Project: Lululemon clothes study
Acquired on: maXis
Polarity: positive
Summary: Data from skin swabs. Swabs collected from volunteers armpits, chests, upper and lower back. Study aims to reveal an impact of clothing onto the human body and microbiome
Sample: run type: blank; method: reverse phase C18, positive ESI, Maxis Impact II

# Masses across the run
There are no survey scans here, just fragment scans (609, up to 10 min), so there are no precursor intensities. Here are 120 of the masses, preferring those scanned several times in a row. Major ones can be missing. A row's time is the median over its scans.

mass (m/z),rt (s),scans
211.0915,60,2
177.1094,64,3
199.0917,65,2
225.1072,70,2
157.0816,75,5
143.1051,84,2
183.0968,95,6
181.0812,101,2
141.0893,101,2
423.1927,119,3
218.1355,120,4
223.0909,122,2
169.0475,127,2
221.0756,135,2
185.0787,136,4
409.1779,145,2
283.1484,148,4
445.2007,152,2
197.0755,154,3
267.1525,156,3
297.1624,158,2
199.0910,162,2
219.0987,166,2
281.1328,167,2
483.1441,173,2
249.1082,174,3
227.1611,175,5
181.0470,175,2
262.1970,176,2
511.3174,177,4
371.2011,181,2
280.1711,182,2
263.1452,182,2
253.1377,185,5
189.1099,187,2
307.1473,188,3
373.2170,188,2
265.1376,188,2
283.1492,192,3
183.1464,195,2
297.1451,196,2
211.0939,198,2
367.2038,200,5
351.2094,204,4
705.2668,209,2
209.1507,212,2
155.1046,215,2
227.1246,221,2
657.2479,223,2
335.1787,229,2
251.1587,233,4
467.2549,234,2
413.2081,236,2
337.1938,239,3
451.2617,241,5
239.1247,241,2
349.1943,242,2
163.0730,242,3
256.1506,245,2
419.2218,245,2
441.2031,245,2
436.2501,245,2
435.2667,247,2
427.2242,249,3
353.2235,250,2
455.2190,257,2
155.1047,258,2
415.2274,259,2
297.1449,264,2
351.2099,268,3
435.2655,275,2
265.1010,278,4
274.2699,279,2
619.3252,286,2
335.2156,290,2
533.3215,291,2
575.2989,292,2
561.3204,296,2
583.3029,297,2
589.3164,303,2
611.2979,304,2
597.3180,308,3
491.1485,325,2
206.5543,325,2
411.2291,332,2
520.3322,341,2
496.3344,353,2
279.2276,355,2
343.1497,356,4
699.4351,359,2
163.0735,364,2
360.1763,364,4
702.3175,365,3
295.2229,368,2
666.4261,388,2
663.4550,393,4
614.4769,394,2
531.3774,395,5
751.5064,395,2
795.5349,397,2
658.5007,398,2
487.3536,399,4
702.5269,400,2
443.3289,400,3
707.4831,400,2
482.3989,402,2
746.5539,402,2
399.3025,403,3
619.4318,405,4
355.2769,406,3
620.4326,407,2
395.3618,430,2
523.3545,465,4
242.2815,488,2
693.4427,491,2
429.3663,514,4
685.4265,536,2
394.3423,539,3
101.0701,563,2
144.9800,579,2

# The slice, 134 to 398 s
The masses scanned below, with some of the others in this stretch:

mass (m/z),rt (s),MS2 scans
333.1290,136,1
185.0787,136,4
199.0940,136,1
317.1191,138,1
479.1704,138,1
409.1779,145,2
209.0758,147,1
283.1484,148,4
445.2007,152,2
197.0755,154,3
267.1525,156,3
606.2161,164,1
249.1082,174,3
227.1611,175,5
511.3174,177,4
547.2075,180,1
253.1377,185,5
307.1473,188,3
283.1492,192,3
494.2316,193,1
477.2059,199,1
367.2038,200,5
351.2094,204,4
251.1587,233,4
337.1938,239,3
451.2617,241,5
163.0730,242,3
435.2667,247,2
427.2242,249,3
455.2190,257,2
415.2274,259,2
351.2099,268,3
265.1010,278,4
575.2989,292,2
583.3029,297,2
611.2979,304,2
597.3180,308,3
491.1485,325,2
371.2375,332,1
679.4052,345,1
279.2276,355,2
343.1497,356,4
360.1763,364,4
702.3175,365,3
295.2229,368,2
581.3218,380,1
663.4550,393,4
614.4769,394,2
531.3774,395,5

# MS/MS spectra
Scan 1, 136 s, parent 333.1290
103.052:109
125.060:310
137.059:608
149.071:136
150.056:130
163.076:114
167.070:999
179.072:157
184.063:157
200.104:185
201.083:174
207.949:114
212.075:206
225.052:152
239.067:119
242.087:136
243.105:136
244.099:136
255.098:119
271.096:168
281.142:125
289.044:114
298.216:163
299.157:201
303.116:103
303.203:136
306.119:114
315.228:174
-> Ion formula probably C18H21O6+. A better scan would help confirm this. Much of the strong signal is not assigned to this ion.

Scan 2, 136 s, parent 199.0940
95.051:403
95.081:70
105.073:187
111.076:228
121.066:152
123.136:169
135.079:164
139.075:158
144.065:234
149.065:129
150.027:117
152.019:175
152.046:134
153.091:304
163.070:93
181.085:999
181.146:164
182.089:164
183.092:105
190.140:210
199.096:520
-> C10H15O4+; most likely C10H14O4 as [M+H]+. No structure assigned. A better scan would help confirm this. Confidence 0.89.
Peak formulas, by exact mass: 199.096 C10H15O4+ precursor; 181.085 C10H13O3+ loss of H2O; 153.091 C9H13O2+ loss of CH2O2; 139.075 C8H11O2+ loss of C2H4O2; 135.079 C9H11O+ loss of CH2O2 + H2O; 121.066 C8H9O+ loss of C2H6O3; 95.051 C6H7O+

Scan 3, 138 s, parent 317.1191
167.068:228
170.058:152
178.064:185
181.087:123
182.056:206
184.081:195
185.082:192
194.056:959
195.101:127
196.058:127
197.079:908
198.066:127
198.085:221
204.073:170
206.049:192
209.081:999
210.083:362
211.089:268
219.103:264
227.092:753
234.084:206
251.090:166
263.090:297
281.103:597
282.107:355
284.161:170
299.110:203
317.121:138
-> Ion formula probably C14H21O8+. Confidence 0.57.
Peak formulas, by exact mass: 317.121 C14H21O8+ precursor; 299.110 C14H19O7+ loss of H2O; 281.103 C14H17O6+ loss of 2 H2O; 263.090 C14H15O5+ loss of 3 H2O; 251.090 C13H15O5+; 227.092 C11H15O5+ loss of C3H6O3; 219.103 C13H15O3+; 209.081 C11H13O4+; 195.101 C11H15O3+; 185.082 C9H13O4+; 181.087 C10H13O3+; 167.068 C9H11O3+

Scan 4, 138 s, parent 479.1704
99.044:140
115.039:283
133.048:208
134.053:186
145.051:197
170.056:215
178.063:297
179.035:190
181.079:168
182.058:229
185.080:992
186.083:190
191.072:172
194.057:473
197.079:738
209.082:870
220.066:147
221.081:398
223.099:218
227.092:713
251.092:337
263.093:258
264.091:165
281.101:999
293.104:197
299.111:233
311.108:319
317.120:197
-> [M+H]+ of C20H30O13; a weak lead is Kelampayoside A, COc1cc(OC2OC(COC3OCC(O)(CO)C3O)C(O)C(O)C2O)cc(OC)c1OC or something close to it. A better scan would help confirm this. Confidence 0.51.
Peak formulas, by exact mass: 317.120 C14H21O8+; 299.111 C14H19O7+; 281.101 C14H17O6+; 263.093 C14H15O5+; 251.092 C13H15O5+; 227.092 C11H15O5+; 223.099 C12H15O4+; 221.081 C12H13O4+; 209.082 C11H13O4+; 197.079 C10H13O4+; 191.072 C11H11O3+; 185.080 C9H13O4+; 179.035 C9H7O4+; 145.051 C6H9O4+; 133.048 C5H9O4+; 115.039 C5H7O3+; 99.044 C5H7O2+
Ranked candidates for C20H30O13 [M+H]+: Kelampayoside A, COc1cc(OC2OC(COC3OCC(O)(CO)C3O)C(O)C(O)C2O)cc(OC)c1OC 11%; COc1cc(OC2OC(COC3OCC(O)C(O)C3O)C(O)C(O)C2O)cc(OC)c1OC 4%; not listed 85%

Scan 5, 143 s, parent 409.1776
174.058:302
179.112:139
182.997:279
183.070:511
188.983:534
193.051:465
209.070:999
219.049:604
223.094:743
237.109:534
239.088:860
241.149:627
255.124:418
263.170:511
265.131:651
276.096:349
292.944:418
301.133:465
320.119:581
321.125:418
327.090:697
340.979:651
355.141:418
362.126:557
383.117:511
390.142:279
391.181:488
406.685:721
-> Ion formula probably C19H30NaO8+. This ion alone may not settle the call.

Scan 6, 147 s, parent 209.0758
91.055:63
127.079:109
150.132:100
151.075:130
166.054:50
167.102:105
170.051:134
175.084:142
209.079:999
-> Ion formula probably C9H14NaO4+. This ion alone may not settle the call.

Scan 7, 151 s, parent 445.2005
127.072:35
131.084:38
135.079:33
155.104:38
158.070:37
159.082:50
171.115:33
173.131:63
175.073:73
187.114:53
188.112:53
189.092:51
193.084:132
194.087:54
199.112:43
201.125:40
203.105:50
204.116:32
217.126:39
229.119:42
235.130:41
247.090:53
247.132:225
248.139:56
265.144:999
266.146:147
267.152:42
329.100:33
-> [M+H]+ of C21H32O10; a weak lead is dihydrophaseic acid 4-O-glucoside, CC(C=CC1(O)C2(C)COC1(C)CC(OC1OC(CO)C(O)C(O)C1O)C2)=CC(=O)O or something close to it. Confidence 0.68.
Peak formulas, by exact mass: 265.144 C15H21O4+; 247.132 C15H19O3+; 203.105 C13H15O2+; 199.112 C14H15O+; 193.084 C11H13O3+; 189.092 C12H13O2+; 187.114 C13H15O+; 173.131 C13H17+; 159.082 C11H11O+

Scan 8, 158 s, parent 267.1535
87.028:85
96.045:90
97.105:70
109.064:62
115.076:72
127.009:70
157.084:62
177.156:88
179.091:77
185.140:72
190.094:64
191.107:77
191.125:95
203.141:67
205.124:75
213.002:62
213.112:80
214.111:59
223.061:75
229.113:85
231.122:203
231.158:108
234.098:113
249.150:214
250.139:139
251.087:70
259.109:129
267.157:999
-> Ion formula probably C13H24NaO4+. A better scan would help confirm this.

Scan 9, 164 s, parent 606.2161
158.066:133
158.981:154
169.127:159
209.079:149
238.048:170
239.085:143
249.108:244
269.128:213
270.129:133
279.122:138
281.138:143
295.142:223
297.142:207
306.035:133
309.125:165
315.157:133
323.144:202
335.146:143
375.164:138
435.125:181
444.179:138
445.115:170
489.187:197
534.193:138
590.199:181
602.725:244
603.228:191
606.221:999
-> [M+Na]+ of C28H38O13; a weak lead is Lyoniresinol 9'-glucoside, COc1cc(C2c3c(cc(OC)c(O)c3OC)CC(CO)C2COC2OC(CO)C(O)C(O)C2O)cc(OC)c1O or something close to it. What was isolated is the M+1 isotope of that ion. Confidence 0.53.

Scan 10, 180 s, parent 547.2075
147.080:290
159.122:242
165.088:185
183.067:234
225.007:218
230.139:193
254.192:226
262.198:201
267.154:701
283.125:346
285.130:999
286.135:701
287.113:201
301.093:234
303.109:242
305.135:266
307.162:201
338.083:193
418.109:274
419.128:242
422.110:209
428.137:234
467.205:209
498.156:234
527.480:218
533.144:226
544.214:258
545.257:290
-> C26H36NaO11+; most likely C26H36O11 as [M+Na]+. No structure assigned. This ion alone may not settle the call. Confidence 0.78.
Peak formulas, by exact mass: 467.205 C25H32NaO7+ loss of CH4O4; 419.128 C19H24NaO9+; 305.135 C15H22NaO5+; 303.109 C13H19O8+; 267.154 C13H24NaO4+; 183.067 C9H11O4+; 165.088 C8H14NaO2+

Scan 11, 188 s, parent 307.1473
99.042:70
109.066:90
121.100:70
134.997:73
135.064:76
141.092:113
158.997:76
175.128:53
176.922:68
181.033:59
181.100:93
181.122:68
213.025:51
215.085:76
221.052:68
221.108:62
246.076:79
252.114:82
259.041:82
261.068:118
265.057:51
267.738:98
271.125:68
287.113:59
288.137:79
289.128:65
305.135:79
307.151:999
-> Ion formula probably C15H24NaO5+. This ion alone may not settle the call.

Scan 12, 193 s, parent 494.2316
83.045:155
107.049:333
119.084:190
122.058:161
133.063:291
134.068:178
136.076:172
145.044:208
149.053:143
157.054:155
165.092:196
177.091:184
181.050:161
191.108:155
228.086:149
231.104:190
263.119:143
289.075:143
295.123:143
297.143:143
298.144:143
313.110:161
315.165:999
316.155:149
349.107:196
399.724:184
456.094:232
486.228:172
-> [M+NH4]+ of C25H32O9; a weak lead is O=C(CCc1ccc(O)cc1)CC(CCc1ccc(O)cc1)OC1OC(CO)C(O)C(O)C1O or something close to it. A better scan would help confirm this. Confidence 0.55.
Peak formulas, by exact mass: 316.155 C18H22NO4+; 315.165 C12H27O9+; 298.144 C18H20NO3+; 228.086 C10H14NO5+; 191.108 C12H15O2+; 181.050 C9H9O4+; 177.091 C11H13O2+; 165.092 C10H13O2+; 133.063 C9H9O+; 119.084 C9H11+; 107.049 C7H7O+

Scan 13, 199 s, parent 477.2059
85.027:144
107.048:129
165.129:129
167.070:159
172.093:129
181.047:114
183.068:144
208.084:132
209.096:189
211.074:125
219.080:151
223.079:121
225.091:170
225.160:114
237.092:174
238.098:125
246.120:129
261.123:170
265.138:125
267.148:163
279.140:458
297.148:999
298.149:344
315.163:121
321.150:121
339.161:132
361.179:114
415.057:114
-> Ion formula probably C25H33O9+. A better scan would help confirm this. Confidence 0.78.
Peak formulas, by exact mass: 361.179 C24H25O3+; 297.148 C19H21O3+; 279.140 C19H19O2+; 237.092 C16H13O2+; 225.091 C15H13O2+; 223.079 C8H15O7+; 219.080 C16H11O+; 211.074 C14H11O2+; 209.096 C15H13O+; 167.070 C9H11O3+; 165.129 C11H17O+; 107.048 C7H7O+; 85.027 C4H5O2+

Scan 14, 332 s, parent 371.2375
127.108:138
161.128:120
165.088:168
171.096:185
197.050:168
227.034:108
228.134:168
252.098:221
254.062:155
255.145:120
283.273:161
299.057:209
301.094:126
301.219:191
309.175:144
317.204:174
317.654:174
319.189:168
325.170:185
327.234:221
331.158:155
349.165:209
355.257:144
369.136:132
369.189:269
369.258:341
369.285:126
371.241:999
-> Losses from the precursor: 3 H2O to 317.204. No formula scored well. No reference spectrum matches.

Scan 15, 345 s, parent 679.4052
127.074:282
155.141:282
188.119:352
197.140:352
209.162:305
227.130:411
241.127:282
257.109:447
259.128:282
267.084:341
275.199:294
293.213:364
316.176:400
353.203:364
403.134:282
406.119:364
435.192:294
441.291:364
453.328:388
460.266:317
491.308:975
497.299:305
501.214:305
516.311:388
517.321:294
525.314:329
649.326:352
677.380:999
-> No formula scored well. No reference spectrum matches.

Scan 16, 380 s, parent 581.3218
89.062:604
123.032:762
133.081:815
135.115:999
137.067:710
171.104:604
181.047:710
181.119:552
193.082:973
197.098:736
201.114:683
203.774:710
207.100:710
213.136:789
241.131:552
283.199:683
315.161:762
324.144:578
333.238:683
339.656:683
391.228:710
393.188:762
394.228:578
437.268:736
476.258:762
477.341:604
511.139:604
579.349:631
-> Ion formula probably C29H50NaO10+. This ion alone may not settle the call.

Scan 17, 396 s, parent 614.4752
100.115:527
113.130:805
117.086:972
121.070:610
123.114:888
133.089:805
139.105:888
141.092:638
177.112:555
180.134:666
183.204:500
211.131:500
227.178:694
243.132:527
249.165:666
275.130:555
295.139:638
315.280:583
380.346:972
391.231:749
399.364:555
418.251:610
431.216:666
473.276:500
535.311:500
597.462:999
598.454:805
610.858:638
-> Ion formula probably C31H68NO10+. A better scan would help confirm this.

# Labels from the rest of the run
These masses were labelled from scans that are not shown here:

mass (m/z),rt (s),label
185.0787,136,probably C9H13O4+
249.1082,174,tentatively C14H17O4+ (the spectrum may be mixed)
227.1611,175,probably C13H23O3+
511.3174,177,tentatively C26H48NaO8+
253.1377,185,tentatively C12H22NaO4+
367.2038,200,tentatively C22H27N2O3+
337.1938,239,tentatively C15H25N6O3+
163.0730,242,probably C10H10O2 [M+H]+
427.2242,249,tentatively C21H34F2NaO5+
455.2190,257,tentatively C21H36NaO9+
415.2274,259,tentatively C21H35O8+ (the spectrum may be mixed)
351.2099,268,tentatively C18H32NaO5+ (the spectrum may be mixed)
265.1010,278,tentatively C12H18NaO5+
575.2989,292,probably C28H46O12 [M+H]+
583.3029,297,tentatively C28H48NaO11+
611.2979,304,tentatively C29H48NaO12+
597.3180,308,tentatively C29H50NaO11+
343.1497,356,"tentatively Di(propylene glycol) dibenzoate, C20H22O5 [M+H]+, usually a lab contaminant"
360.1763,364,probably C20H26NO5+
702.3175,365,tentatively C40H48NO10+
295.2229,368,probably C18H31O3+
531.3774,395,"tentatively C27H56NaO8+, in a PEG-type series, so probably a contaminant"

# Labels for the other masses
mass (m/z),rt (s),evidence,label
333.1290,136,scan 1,tentatively C18H21O6+ (the spectrum may be mixed)
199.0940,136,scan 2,probably C10H14O4 [M+H]+
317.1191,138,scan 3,tentatively C14H21O8+
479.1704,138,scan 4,"tentatively Kelampayoside A or an isomer, C20H30O13 [M+H]+"
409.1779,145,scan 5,tentatively C19H30NaO8+
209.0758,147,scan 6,tentatively C9H14NaO4+
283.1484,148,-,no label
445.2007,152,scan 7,"tentatively dihydrophaseic acid 4-O-glucoside or an isomer, C21H32O10 [M+H]+"
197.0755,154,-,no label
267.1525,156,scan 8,tentatively C13H24NaO4+
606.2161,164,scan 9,perhaps an isotope peak of C28H38NaO13+
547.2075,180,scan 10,probably C26H36O11 [M+Na]+
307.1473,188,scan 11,tentatively C15H24NaO5+
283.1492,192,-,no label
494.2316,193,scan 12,"tentatively O=C(CCc1ccc(O)cc1)CC(CCc1ccc(O)cc1)OC1OC(CO)C(O)C(O)C1O or an isomer, C25H32O9 [M+NH4]+"
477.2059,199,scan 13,tentatively C25H33O9+
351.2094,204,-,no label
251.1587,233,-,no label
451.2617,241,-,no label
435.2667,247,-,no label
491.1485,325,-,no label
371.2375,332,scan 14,no label
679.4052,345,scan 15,no label
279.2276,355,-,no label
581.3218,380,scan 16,tentatively C29H50NaO10+
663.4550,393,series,"probably an ethoxylated polymer, one of a series 44.026 Da apart in neutral mass"
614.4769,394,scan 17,"tentatively C31H68NO10+, in a PEG-type series, so probably a contaminant"